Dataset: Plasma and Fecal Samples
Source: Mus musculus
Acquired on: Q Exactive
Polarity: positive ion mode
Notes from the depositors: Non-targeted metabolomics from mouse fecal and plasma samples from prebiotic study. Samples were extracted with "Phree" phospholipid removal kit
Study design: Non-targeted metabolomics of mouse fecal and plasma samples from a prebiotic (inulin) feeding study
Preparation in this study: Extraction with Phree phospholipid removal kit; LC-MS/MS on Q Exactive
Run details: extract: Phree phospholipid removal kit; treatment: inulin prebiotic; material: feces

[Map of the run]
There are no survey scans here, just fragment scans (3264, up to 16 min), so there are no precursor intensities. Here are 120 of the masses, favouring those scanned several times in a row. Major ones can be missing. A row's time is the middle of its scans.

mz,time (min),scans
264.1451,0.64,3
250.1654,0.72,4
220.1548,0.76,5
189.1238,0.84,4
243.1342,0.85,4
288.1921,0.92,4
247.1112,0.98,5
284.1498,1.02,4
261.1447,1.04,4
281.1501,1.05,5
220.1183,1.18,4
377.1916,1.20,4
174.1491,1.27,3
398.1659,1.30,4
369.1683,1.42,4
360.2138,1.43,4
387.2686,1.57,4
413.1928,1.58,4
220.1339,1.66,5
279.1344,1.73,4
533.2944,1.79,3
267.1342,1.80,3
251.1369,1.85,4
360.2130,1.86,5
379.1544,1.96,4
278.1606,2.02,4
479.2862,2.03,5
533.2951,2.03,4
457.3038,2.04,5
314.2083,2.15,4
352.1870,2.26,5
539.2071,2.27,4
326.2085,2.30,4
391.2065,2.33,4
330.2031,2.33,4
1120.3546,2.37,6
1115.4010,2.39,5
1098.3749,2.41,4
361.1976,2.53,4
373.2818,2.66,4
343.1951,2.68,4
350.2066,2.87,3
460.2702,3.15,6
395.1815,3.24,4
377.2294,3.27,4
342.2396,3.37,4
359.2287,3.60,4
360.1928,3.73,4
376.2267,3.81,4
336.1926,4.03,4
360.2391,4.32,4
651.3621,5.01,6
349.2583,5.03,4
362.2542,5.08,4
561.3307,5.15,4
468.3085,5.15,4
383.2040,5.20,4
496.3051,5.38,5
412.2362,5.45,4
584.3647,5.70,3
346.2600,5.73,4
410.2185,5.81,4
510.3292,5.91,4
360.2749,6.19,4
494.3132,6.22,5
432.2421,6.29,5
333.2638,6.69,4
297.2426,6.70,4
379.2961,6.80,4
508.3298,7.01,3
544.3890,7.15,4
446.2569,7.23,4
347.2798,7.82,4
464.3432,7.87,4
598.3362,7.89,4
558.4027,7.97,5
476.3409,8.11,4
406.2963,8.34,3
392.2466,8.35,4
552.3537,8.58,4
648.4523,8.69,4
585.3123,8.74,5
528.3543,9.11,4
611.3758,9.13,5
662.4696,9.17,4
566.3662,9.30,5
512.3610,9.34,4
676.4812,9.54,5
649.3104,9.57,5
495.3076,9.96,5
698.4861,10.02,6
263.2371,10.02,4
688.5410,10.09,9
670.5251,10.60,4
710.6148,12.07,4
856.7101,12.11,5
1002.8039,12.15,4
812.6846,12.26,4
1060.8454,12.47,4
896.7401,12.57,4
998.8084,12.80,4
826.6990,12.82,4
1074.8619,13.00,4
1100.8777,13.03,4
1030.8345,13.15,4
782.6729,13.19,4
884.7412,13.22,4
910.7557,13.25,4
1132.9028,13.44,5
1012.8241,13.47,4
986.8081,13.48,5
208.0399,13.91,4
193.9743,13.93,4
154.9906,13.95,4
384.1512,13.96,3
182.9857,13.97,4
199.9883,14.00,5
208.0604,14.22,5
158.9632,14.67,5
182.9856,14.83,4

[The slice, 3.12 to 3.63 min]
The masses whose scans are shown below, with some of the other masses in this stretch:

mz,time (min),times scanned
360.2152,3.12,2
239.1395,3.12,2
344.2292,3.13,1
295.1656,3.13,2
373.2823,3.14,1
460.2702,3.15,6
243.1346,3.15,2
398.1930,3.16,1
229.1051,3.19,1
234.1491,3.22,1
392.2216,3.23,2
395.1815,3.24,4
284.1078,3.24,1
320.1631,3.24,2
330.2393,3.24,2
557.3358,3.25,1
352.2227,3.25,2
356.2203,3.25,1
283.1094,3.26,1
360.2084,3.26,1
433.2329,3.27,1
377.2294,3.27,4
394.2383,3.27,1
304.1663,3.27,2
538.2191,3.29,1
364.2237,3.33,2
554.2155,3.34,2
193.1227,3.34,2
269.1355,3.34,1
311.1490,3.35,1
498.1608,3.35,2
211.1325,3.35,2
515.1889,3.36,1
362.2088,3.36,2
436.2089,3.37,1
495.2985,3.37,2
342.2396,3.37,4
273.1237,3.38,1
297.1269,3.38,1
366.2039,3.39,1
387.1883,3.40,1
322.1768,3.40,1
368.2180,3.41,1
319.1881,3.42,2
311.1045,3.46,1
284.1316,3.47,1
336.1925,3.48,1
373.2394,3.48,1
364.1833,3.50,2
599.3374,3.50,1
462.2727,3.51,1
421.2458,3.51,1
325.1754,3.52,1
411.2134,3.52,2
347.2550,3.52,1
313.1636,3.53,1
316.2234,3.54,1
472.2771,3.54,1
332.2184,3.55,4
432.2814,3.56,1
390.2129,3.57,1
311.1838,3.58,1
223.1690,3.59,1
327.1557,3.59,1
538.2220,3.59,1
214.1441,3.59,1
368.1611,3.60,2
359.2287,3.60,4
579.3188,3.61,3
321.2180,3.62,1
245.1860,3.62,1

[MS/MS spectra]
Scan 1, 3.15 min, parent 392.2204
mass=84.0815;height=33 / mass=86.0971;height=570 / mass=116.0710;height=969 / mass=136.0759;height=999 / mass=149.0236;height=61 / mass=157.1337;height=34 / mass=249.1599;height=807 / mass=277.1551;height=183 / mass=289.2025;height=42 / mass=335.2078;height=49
C20H30N3O5+; most likely C20H29N3O5 as [M+H]+. No structure assigned. Confidence 0.96.
Chance of each structure for C20H29N3O5 [M+H]+:
  0.20 Leu-Tyr-Pro, CC(C)CC(N)C(=O)NC(Cc1ccc(O)cc1)C(=O)N1CCCC1C(=O)O
  0.11 Ile-Tyr-Pro, CCC(C)C(N)C(=O)NC(Cc1ccc(O)cc1)C(=O)N1CCCC1C(=O)O
  0.69 none of these
Peak formulas, by exact mass:
  m/z 277.1551 C15H21N2O3+
  m/z 249.1599 C14H21N2O2+
  m/z 149.0236 C8H5O3+
  m/z 136.0759 C8H10NO+
  m/z 116.0710 C5H10NO2+
  m/z 86.0971 C5H12N+

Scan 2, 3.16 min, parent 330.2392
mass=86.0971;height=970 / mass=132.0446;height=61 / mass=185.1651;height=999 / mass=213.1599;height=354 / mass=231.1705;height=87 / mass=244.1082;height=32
C16H32N3O4+; most likely C16H31N3O4 as [M+H]+. No structure assigned. Confidence 0.96.
Chance of each structure for C16H31N3O4 [M+H]+:
  0.11 Leu-Val-Val, CC(C)CC(N)C(=O)NC(C(=O)NC(C(=O)O)C(C)C)C(C)C
  0.05 Ile-Val-Val, CCC(C)C(N)C(=O)NC(C(=O)NC(C(=O)O)C(C)C)C(C)C
  0.05 Val-Ile-Val, CCC(C)C(NC(=O)C(N)C(C)C)C(=O)NC(C(=O)O)C(C)C
  0.03 Val-Leu-Val, CC(C)CC(NC(=O)C(N)C(C)C)C(=O)NC(C(=O)O)C(C)C
  0.76 none of these
Peak formulas, by exact mass:
  m/z 231.1705 C11H23N2O3+ (loss of C5H9NO)
  m/z 213.1599 C11H21N2O2+
  m/z 185.1651 C10H21N2O+
  m/z 132.0446 C8H6NO+
  m/z 86.0971 C5H12N+

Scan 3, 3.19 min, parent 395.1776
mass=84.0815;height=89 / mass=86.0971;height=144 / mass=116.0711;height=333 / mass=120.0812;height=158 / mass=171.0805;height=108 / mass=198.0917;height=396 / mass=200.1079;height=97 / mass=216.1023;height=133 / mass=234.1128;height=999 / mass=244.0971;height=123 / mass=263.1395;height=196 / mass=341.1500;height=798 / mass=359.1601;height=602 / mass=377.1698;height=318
Formula candidates: C17H28N2NaO7+, score 0.20. Low-mass fragments fit 120.0812 C8H10N+, 116.0711 C5H10NO2+, 86.0971 C5H12N+, 84.0815 C5H10N+.

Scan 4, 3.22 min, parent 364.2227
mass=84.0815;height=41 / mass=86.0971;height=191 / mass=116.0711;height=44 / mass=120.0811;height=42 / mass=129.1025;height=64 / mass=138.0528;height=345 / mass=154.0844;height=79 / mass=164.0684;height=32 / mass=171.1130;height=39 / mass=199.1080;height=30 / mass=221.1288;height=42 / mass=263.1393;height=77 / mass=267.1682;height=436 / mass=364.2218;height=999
C17H31N3NaO4+; most likely C17H31N3O4 as [M+Na]+. No structure assigned. This ion alone may not settle the call. Confidence 0.77.
Peak formulas, by exact mass:
  m/z 364.2218 precursor
  m/z 267.1682 C12H24N2NaO3+ (loss of C5H7NO)
  m/z 263.1393 C14H19N2O3+
  m/z 221.1288 C12H17N2O2+
  m/z 199.1080 C9H15N2O3+
  m/z 171.1130 C8H15N2O2+
  m/z 164.0684 C7H11NNaO2+
  m/z 154.0844 C6H13NNaO2+
  m/z 138.0528 C5H9NNaO2+
  m/z 129.1025 C6H13N2O+
  m/z 120.0811 C8H10N+
  m/z 116.0711 C5H10NO2+
  m/z 86.0971 C5H12N+
  m/z 84.0815 C5H10N+

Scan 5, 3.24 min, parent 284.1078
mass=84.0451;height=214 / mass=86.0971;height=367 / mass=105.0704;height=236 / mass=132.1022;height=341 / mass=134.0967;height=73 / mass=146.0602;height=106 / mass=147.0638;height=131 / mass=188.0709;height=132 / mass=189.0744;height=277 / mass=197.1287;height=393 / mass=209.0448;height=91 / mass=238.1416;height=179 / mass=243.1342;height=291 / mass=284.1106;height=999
Low-mass fragments fit 134.0967 C9H12N+, 105.0704 C8H9+, 86.0971 C5H12N+, 84.0451 C4H6NO+.

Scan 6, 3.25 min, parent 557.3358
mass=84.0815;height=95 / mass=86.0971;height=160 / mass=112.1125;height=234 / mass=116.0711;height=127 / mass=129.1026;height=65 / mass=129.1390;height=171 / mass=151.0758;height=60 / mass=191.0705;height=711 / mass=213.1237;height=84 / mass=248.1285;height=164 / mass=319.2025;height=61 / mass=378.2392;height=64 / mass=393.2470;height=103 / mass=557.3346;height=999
Ion formula probably C30H45N4O6+. Confidence 0.56.
Peak formulas, by exact mass:
  m/z 557.3346 precursor
  m/z 393.2470 C29H31N+•
  m/z 378.2392 C20H32N3O4+
  m/z 319.2025 C18H27N2O3+
  m/z 248.1285 C14H18NO3+
  m/z 213.1237 C10H17N2O3+
  m/z 191.0705 C11H11O3+
  m/z 151.0758 C9H11O2+
  m/z 129.1390 C7H17N2+
  m/z 129.1026 C6H13N2O+
  m/z 116.0711 C5H10NO2+
  m/z 112.1125 C7H14N+
  m/z 86.0971 C5H12N+
  m/z 84.0815 C5H10N+

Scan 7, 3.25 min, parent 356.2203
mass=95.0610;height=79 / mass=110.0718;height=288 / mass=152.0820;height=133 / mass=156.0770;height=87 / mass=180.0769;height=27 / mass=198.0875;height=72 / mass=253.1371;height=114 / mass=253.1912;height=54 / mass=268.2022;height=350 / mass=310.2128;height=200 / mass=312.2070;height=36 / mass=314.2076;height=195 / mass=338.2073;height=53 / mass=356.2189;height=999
Likely N(alpha)-acetyl-N(tele)-(1,4-dihydroxynonan-3-yl)-histidine, CCCCCC(O)C(CCO)n1cnc(CC(NC(C)=O)C(=O)O)c1 (C17H29N3O5, [M+H]+). Confidence 0.74.
Chance of each structure for C17H29N3O5 [M+H]+:
  0.74 N(alpha)-acetyl-N(tele)-(1,4-dihydroxynonan-3-yl)-histidine, CCCCCC(O)C(CCO)n1cnc(CC(NC(C)=O)C(=O)O)c1
  0.26 none of these
Peak formulas, by exact mass:
  m/z 356.2189 precursor
  m/z 338.2073 C17H28N3O4+ (loss of H2O)
  m/z 314.2076 C15H28N3O4+ (loss of C2H2O)
  m/z 312.2070 C16H28N2O4+•
  m/z 310.2128 C16H28N3O3+ (loss of CH2O2)
  m/z 268.2022 C14H26N3O2+ (loss of C3H4O3)
  m/z 253.1912 C14H25N2O2+
  m/z 198.0875 C8H12N3O3+ (piece *n1cnc(CC(NC(C)=O)C(=O)O)c1)
  m/z 180.0769 C8H10N3O2+
  m/z 156.0770 C6H10N3O2+
  m/z 152.0820 C7H10N3O+
  m/z 110.0718 C5H8N3+ histidine immonium
  m/z 95.0610 C5H7N2+

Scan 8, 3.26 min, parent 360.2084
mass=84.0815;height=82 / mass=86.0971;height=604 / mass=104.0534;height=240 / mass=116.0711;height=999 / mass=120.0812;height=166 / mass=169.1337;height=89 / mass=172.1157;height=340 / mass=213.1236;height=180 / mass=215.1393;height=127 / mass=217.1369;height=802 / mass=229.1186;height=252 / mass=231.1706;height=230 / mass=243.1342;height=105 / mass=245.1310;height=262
Low-mass fragments fit 120.0812 C8H10N+, 116.0711 C5H10NO2+, 86.0971 C5H12N+, 84.0815 C5H10N+.

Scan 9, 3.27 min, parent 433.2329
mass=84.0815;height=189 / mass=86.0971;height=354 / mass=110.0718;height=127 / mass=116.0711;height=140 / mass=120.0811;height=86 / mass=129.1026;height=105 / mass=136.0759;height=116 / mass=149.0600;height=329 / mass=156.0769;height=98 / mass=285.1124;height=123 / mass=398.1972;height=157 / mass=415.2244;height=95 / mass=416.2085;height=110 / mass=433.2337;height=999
Formula candidates: C23H33N2O6+, score 0.84; C22H30N6NaO2+, score 0.14. The first would be C23H32N2O6 as [M+H]+. Under C23H33N2O6+: assigned product ions: 416.2085 C23H30NO6+, 415.2244 C23H31N2O5+, 398.1972 C23H28NO5+, 285.1124 C17H17O4+, 149.0600 C9H9O2+, 136.0759 C8H10NO+, 129.1026 C6H13N2O+, 120.0811 C8H10N+, 116.0711 C5H10NO2+, 86.0971 C5H12N+, 84.0815 C5H10N+. Neutral losses: NH3 to 416.2085, H2O to 415.2244, H2O + NH3 to 398.1972.

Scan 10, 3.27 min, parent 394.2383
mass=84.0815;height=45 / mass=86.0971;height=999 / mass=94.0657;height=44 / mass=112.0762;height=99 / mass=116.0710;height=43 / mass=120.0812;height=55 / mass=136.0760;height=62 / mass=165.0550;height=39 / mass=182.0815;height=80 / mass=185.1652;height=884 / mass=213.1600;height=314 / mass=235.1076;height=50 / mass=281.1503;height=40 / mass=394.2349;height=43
Low-mass fragments fit 120.0812 C8H10N+, 112.0762 C6H10NO+, 86.0971 C5H12N+.

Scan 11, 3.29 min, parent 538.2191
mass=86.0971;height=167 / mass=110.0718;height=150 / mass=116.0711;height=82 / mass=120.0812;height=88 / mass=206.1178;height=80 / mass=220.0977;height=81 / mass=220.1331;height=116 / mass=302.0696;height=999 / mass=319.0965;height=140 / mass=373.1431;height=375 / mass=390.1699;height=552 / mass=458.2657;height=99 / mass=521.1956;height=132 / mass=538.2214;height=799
Formula candidates: C28H32N3O8+, score 0.47; C25H36N3O8S+, score 0.12; C29H36N3O3S2+, score 0.10. Neutral losses: NH3 to 521.1956. Low-mass fragments fit 120.0812 C8H10N+, 116.0711 C5H10NO2+, 86.0971 C5H12N+.

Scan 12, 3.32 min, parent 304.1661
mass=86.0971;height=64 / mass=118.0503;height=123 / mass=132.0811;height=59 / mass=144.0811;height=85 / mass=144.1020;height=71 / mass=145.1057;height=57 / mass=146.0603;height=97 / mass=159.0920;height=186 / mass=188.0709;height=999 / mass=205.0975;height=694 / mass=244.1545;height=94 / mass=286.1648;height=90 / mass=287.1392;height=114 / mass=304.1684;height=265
[M+H]+ of C16H21N3O3; probably Val-trp, CC(C)C(N)C(=O)NC(Cc1c[nH]c2ccccc12)C(=O)O or a near isomer. Confidence 0.73.
Chance of each structure for C16H21N3O3 [M+H]+:
  0.24 Val-trp, CC(C)C(N)C(=O)NC(Cc1c[nH]c2ccccc12)C(=O)O
  0.09 tryptophylvaline, CC(C)C(NC(=O)C(N)Cc1c[nH]c2ccccc12)C(=O)O
  0.67 none of these
Peak formulas, by exact mass:
  m/z 304.1684 precursor
  m/z 287.1392 C16H19N2O3+ (loss of NH3)
  m/z 205.0975 C11H13N2O2+ (loss of C5H9NO)
  m/z 188.0709 C11H10NO2+
  m/z 159.0920 C10H11N2+
  m/z 146.0603 C9H8NO+
  m/z 144.1020 C7H14NO2+
  m/z 144.0811 C10H10N+
  m/z 132.0811 C9H10N+
  m/z 118.0503 C4H8NO3+
  m/z 86.0971 C5H12N+

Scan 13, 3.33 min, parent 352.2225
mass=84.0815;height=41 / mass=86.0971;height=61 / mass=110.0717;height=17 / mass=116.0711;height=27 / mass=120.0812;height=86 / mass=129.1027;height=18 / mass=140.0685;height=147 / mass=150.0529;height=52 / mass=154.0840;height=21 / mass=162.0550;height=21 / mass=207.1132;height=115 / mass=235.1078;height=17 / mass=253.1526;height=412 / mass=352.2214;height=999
Ion formula probably C16H31N3NaO4+. Confidence 0.60.
Peak formulas, by exact mass:
  m/z 352.2214 precursor
  m/z 253.1526 C11H22N2NaO3+ (loss of C5H9NO)
  m/z 162.0550 C9H8NO2+
  m/z 154.0840 C6H13NNaO2+
  m/z 150.0529 C6H9NNaO2+
  m/z 140.0685 C5H11NNaO2+
  m/z 129.1027 C6H13N2O+
  m/z 120.0812 C8H10N+
  m/z 116.0711 C5H10NO2+
  m/z 110.0717 C5H8N3+
  m/z 86.0971 C5H12N+
  m/z 84.0815 C5H10N+

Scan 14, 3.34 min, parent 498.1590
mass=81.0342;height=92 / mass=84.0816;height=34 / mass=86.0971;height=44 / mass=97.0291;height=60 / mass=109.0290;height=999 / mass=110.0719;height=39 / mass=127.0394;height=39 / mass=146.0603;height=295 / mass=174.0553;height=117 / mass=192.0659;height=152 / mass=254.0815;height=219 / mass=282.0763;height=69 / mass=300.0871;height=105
C22H28NO12+; most likely C22H27NO12 as [M+H]+. No structure assigned. Confidence 0.84.
Peak formulas, by exact mass:
  m/z 300.0871 C16H14NO5+
  m/z 254.0815 C15H12NO3+
  m/z 192.0659 C10H10NO3+
  m/z 174.0553 C10H8NO2+
  m/z 146.0603 C9H8NO+
  m/z 109.0290 C6H5O2+
  m/z 97.0291 C5H5O2+
  m/z 86.0971 C5H12N+
  m/z 81.0342 C5H5O+

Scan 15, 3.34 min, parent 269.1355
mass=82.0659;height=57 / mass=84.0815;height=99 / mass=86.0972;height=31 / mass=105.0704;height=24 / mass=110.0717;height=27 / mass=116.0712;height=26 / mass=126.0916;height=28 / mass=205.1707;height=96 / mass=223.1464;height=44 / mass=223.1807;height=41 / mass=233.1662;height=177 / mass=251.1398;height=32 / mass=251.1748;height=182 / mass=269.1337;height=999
Low-mass fragments fit 116.0712 C5H10NO2+, 105.0704 C8H9+.

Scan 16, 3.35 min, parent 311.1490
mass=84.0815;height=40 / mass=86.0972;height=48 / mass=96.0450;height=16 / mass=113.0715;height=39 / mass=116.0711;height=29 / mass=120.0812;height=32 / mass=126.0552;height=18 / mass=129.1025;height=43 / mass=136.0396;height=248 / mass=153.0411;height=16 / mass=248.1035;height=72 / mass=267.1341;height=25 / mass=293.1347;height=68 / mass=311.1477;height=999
Low-mass fragments fit 120.0812 C8H10N+, 116.0711 C5H10NO2+, 113.0715 C5H9N2O+, 96.0450 C5H6NO+, 86.0972 C5H12N+, 84.0815 C5H10N+.

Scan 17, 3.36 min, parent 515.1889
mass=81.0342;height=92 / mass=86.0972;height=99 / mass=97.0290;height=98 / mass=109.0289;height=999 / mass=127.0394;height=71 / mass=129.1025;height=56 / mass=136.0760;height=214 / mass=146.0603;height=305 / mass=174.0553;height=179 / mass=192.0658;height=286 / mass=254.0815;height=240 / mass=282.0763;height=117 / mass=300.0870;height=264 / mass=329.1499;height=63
Appears at about the same time as scan 14, and the two masses fit one molecule, C22H27NO12, as [M+H]+ there and [M+NH4]+ here. The ion is then C22H31N2O12+.
Peak formulas, by exact mass:
  m/z 329.1499 C18H21N2O4+
  m/z 282.0763 C16H12NO4+
  m/z 254.0815 C15H12NO3+
  m/z 192.0658 C10H10NO3+
  m/z 174.0553 C10H8NO2+
  m/z 146.0603 C9H8NO+
  m/z 136.0760 C8H10NO+
  m/z 129.1025 C6H13N2O+
  m/z 127.0394 C6H7O3+
  m/z 109.0289 C6H5O2+
  m/z 97.0290 C5H5O2+
  m/z 86.0972 C5H12N+
  m/z 81.0342 C5H5O+

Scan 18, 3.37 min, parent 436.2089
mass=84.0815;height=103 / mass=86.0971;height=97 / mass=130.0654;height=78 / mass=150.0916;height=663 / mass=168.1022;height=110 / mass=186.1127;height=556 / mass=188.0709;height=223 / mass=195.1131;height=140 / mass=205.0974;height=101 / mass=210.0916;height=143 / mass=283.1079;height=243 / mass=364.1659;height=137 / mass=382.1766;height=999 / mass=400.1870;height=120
Ion formula probably C21H30N3O7+. This ion alone may not settle the call. Confidence 0.88.
Peak formulas, by exact mass:
  m/z 400.1870 C21H26N3O5+ (loss of 2 H2O)
  m/z 382.1766 C21H24N3O4+ (loss of 3 H2O)
  m/z 364.1659 C21H22N3O3+
  m/z 210.0916 C14H12NO+
  m/z 205.0974 C11H13N2O2+
  m/z 195.1131 C10H15N2O2+
  m/z 188.0709 C11H10NO2+
  m/z 186.1127 C9H16NO3+
  m/z 168.1022 C9H14NO2+
  m/z 150.0916 C9H12NO+
  m/z 130.0654 C9H8N+
  m/z 86.0971 C5H12N+
  m/z 84.0815 C5H10N+

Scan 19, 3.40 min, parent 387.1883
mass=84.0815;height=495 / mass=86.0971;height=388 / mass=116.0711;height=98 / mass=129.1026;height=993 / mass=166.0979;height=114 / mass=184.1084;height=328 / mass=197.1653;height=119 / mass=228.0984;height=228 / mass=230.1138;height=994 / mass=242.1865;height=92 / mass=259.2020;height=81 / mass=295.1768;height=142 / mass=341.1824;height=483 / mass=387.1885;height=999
Ion formula probably C16H27N4O7+. This scan alone may not settle the call. Confidence 0.70.
Peak formulas, by exact mass:
  m/z 387.1885 precursor
  m/z 341.1824 C15H25N4O5+ (loss of CH2O2)
  m/z 259.2020 C13H27N2O3+
  m/z 242.1865 C12H24N3O2+
  m/z 230.1138 C9H16N3O4+
  m/z 228.0984 C9H14N3O4+
  m/z 197.1653 C11H21N2O+
  m/z 184.1084 C8H14N3O2+
  m/z 166.0979 C8H12N3O+
  m/z 129.1026 C6H13N2O+
  m/z 116.0711 C5H10NO2+
  m/z 86.0971 C5H12N+
  m/z 84.0815 C5H10N+

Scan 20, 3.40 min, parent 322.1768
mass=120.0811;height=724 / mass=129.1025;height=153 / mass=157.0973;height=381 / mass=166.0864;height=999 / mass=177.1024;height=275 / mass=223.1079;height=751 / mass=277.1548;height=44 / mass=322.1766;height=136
[M+H]+ of C16H23N3O4; probably Val-Gly-Phe, CC(C)C(N)C(=O)NCC(=O)NC(Cc1ccccc1)C(=O)O or a near isomer. Confidence 0.74. Likely class: Polypeptides.
Peak formulas, by exact mass:
  m/z 322.1766 precursor
  m/z 277.1548 C15H21N2O3+ (loss of CH3NO)
  m/z 223.1079 C11H15N2O3+ (loss of C5H9NO)
  m/z 177.1024 C10H13N2O+
  m/z 166.0864 C9H12NO2+
  m/z 157.0973 C7H13N2O2+
  m/z 129.1025 C6H13N2O+
  m/z 120.0811 C8H10N+

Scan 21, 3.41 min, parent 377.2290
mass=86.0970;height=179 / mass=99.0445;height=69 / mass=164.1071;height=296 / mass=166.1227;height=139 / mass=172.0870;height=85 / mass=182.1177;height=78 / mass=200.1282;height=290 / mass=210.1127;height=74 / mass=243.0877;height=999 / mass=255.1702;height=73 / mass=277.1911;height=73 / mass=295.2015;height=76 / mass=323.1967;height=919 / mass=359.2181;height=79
C17H33N2O7+; most likely C17H32N2O7 as [M+H]+. No structure assigned. This scan alone may not settle the call. Confidence 0.80.
Peak formulas, by exact mass:
  m/z 359.2181 C17H31N2O6+ (loss of H2O)
  m/z 323.1967 C17H27N2O4+ (loss of 3 H2O)
  m/z 295.2015 C16H27N2O3+
  m/z 277.1911 C16H25N2O2+
  m/z 255.1702 C13H23N2O3+
  m/z 200.1282 C10H18NO3+
  m/z 182.1177 C10H16NO2+
  m/z 166.1227 C10H16NO+
  m/z 164.1071 C10H14NO+
  m/z 99.0445 C5H7O2+
  m/z 86.0970 C5H12N+

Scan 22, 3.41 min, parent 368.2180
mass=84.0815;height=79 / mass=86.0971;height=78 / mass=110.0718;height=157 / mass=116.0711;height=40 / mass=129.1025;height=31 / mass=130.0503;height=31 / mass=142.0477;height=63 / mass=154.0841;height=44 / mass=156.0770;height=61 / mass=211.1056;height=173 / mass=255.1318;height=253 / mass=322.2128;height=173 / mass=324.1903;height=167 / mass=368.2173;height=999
Neutral losses: CH2O2 to 322.2128. Low-mass fragments fit 156.0770 C6H10N3O2+, 130.0503 C5H8NO3+, 116.0711 C5H10NO2+, 86.0971 C5H12N+, 84.0815 C5H10N+.

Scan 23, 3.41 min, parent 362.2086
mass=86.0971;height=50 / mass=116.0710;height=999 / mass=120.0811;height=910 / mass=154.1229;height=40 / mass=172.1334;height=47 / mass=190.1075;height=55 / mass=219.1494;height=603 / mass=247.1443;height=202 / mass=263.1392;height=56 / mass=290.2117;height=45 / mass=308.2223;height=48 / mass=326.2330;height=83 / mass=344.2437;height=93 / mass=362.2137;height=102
[M+H]+ of C19H27N3O4; a weak lead is Phe-Val-Pro, CC(C)C(NC(=O)C(N)Cc1ccccc1)C(=O)N1CCCC1C(=O)O or something close to it. Confidence 0.51.
Chance of each structure for C19H27N3O4 [M+H]+:
  0.09 Phe-Val-Pro, CC(C)C(NC(=O)C(N)Cc1ccccc1)C(=O)N1CCCC1C(=O)O
  0.07 Val-Phe-Pro, CC(C)C(N)C(=O)NC(Cc1ccccc1)C(=O)N1CCCC1C(=O)O
  0.84 none of these
Peak formulas, by exact mass:
  m/z 290.2117 C18H28NO2+ (loss of CN2O2)
  m/z 263.1392 C14H19N2O3+ (loss of C5H9NO)
  m/z 247.1443 C14H19N2O2+
  m/z 219.1494 C13H19N2O+
  m/z 190.1075 C8H16NO4+
  m/z 172.1334 C9H18NO2+
  m/z 154.1229 C9H16NO+
  m/z 120.0811 C8H10N+
  m/z 116.0710 C5H10NO2+
  m/z 86.0971 C5H12N+

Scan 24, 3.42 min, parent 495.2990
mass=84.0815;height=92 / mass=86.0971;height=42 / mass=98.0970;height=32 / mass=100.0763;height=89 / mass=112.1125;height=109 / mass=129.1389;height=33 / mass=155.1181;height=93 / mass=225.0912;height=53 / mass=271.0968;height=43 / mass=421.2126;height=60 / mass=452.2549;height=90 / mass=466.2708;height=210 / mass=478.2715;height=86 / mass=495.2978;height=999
C28H39N4O4+; most likely C28H38N4O4 as [M+H]+. No structure assigned. This scan alone may not settle the call. Confidence 0.83.
Chance of each structure for C28H38N4O4 [M+H]+:
  0.15 O=C1CC2NCCCNCCCCN(CCCN1)C(=O)CCc1ccc(O)c(c1)Oc1ccc2cc1 (in silico)
  0.85 none of these
Peak formulas, by exact mass:
  m/z 495.2978 precursor
  m/z 478.2715 C28H36N3O4+ (loss of NH3)
  m/z 466.2708 C27H36N3O4+ (loss of CH3N)
  m/z 452.2549 C26H34N3O4+ (loss of C2H5N)
  m/z 421.2126 C25H29N2O4+ (loss of C3H10N2)
  m/z 271.0968 C16H15O4+
  m/z 225.0912 C15H13O2+
  m/z 155.1181 C8H15N2O+
  m/z 129.1389 C7H17N2+
  m/z 112.1125 C7H14N+
  m/z 100.0763 C5H10NO+
  m/z 98.0970 C6H12N+
  m/z 86.0971 C5H12N+
  m/z 84.0815 C5H10N+

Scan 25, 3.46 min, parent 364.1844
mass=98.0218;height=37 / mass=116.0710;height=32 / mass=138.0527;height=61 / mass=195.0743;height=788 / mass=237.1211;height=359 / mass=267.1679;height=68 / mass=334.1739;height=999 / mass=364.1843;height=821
Ion formula probably C16H27N3NaO5+. Confidence 0.66.
Peak formulas, by exact mass:
  m/z 364.1843 precursor
  m/z 334.1739 C15H25N3NaO4+ (loss of CH2O)
  m/z 267.1679 C12H24N2NaO3+ (loss of C4H3NO2)
  m/z 237.1211 C10H18N2NaO3+
  m/z 195.0743 C7H12N2NaO3+
  m/z 138.0527 C5H9NNaO2+

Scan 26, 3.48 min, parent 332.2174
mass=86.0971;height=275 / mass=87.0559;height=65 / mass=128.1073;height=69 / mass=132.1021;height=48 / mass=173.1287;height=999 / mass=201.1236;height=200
C15H30N3O5+; most likely C15H29N3O5 as [M+H]+. No structure assigned. Confidence 1.00. Likely class: Carboxylic acids and derivatives.
Chance of each structure for C15H29N3O5 [M+H]+:
  0.16 Ser-Ile-Ile, CCC(C)C(NC(=O)C(NC(=O)C(N)CO)C(C)CC)C(=O)O
  0.10 Ser-Ile-Leu, CCC(C)C(NC(=O)C(N)CO)C(=O)NC(CC(C)C)C(=O)O
  0.04 Ser-Leu-Leu, CC(C)CC(NC(=O)C(CC(C)C)NC(=O)C(N)CO)C(=O)O
  0.04 Ser-Leu-Ile, CCC(C)C(NC(=O)C(CC(C)C)NC(=O)C(N)CO)C(=O)O
  0.66 none of these
Peak formulas, by exact mass:
  m/z 201.1236 C9H17N2O3+
  m/z 173.1287 C8H17N2O2+
  m/z 132.1021 C6H14NO2+
  m/z 128.1073 C7H14NO+
  m/z 87.0559 C3H7N2O+
  m/z 86.0971 C5H12N+

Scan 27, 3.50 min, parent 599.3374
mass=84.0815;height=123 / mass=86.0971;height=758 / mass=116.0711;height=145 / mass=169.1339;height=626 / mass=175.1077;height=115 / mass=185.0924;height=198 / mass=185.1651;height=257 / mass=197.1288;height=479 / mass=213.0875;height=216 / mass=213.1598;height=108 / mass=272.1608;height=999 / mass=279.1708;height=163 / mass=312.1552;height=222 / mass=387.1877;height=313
Low-mass fragments fit 116.0711 C5H10NO2+, 86.0971 C5H12N+, 84.0815 C5H10N+.

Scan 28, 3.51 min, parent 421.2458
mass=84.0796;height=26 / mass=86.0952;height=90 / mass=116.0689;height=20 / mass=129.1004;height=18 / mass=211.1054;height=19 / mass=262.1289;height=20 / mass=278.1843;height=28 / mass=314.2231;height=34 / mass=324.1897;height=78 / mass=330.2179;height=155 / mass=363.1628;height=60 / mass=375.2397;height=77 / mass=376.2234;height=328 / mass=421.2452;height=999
Neutral losses: CH3NO to 376.2234, CH2O2 to 375.2397.

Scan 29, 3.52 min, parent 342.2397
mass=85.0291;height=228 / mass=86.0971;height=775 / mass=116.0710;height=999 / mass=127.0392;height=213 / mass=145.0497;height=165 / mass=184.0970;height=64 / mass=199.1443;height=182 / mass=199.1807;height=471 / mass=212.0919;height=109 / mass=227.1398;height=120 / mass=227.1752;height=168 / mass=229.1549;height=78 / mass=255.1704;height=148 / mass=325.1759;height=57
Formula candidates: C17H32N3O4+, score 0.26. Low-mass fragments fit 116.0710 C5H10NO2+, 86.0971 C5H12N+, 85.0291 C4H5O2+.

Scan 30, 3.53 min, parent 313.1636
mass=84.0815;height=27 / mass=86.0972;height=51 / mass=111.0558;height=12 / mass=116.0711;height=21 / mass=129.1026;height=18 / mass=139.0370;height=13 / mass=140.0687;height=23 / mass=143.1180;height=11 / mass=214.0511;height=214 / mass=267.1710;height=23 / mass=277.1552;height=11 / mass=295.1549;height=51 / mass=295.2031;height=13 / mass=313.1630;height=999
Neutral losses: H2O to 295.1549. Low-mass fragments fit 116.0711 C5H10NO2+, 111.0558 C5H7N2O+, 86.0972 C5H12N+, 84.0815 C5H10N+.

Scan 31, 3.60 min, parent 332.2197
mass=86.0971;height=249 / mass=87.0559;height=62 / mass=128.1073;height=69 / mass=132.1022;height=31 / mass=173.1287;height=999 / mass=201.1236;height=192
C15H30N3O5+; most likely C15H29N3O5 as [M+H]+. No structure assigned. Confidence 1.00. Likely class: Carboxylic acids and derivatives.
Chance of each structure for C15H29N3O5 [M+H]+:
  0.16 Ser-Ile-Ile, CCC(C)C(NC(=O)C(NC(=O)C(N)CO)C(C)CC)C(=O)O
  0.10 Ser-Ile-Leu, CCC(C)C(NC(=O)C(N)CO)C(=O)NC(CC(C)C)C(=O)O
  0.04 Ser-Leu-Leu, CC(C)CC(NC(=O)C(CC(C)C)NC(=O)C(N)CO)C(=O)O
  0.04 Ser-Leu-Ile, CCC(C)C(NC(=O)C(CC(C)C)NC(=O)C(N)CO)C(=O)O
  0.66 none of these
Peak formulas, by exact mass:
  m/z 201.1236 C9H17N2O3+
  m/z 173.1287 C8H17N2O2+
  m/z 128.1073 C7H14NO+
  m/z 87.0559 C3H7N2O+
  m/z 86.0971 C5H12N+

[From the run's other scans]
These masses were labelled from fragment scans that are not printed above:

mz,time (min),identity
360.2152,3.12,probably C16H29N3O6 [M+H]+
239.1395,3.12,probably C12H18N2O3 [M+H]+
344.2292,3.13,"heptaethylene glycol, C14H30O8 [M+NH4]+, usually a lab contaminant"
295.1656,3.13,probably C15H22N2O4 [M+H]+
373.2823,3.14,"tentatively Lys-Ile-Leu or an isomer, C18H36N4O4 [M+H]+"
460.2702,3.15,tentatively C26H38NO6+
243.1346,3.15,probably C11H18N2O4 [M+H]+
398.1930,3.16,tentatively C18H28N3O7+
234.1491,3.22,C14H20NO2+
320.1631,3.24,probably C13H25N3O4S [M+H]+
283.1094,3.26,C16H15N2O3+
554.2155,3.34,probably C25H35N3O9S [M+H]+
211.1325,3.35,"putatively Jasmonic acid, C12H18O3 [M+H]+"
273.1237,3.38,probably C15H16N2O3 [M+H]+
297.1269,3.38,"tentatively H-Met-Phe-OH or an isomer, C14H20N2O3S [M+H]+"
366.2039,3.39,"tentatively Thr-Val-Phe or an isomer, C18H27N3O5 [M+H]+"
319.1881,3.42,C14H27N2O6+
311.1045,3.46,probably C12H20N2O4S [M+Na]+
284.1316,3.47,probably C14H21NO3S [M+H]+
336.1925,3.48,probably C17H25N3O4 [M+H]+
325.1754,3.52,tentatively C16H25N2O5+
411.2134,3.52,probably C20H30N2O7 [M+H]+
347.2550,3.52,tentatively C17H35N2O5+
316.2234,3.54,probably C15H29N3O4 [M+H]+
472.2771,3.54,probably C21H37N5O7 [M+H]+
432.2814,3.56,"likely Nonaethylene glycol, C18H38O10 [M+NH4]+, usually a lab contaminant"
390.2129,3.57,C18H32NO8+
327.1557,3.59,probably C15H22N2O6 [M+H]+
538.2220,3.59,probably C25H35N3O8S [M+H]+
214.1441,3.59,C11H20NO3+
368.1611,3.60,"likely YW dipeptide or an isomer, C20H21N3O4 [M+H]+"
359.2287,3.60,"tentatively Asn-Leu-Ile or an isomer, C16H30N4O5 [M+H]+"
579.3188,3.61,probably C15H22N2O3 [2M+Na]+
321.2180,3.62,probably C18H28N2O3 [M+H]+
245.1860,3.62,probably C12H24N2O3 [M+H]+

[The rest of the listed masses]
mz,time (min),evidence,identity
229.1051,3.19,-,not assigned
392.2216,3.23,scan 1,probably C20H29N3O5 [M+H]+
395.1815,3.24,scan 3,not assigned
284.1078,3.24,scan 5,not assigned
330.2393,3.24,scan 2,probably C16H31N3O4 [M+H]+
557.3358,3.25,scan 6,tentatively C30H45N4O6+
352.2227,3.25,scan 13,tentatively C16H31N3NaO4+
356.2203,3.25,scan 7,"likely N(alpha)-acetyl-N(tele)-(1,4-dihydroxynonan-3-yl)-histidine, C17H29N3O5 [M+H]+"
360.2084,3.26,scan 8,not assigned
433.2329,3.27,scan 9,not assigned
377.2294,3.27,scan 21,probably C17H32N2O7 [M+H]+
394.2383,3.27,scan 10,not assigned
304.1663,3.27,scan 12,"likely Val-trp or an isomer, C16H21N3O3 [M+H]+"
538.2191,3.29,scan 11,not assigned
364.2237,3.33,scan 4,probably C17H31N3O4 [M+Na]+
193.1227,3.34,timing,probably [M+H-H2O]+ of the molecule that gives 211.1325 (putatively Jasmonic acid)
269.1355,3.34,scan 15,not assigned
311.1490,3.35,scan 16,not assigned
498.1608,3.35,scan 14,probably C22H27NO12 [M+H]+
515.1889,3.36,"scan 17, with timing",probably [M+NH4]+ of the molecule that gives 498.1608 (C22H27NO12)
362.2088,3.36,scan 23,"tentatively Phe-Val-Pro or an isomer, C19H27N3O4 [M+H]+"
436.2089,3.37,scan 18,tentatively C21H30N3O7+
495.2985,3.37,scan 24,probably C28H38N4O4 [M+H]+
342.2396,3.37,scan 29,not assigned
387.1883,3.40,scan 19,tentatively C16H27N4O7+
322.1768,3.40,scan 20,"likely Val-Gly-Phe or an isomer, C16H23N3O4 [M+H]+"
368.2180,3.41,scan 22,not assigned
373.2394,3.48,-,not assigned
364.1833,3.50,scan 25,tentatively C16H27N3NaO5+
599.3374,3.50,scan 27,not assigned
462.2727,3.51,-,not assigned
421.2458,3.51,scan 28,not assigned
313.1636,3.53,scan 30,not assigned
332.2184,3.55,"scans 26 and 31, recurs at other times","probably C15H29N3O5 [M+H]+ (perhaps background, or a peak's tail)"
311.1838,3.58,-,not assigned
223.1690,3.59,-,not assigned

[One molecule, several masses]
- At 3.35 min, 2 masses probably come from one molecule, C22H27NO12: 498.1608 [M+H]+ and 515.1889 [M+NH4]+.
- At 3.35 min, 2 masses probably come from one molecule, putatively Jasmonic acid (C12H18O3): 211.1325 [M+H]+ and 193.1227 [M+H-H2O]+.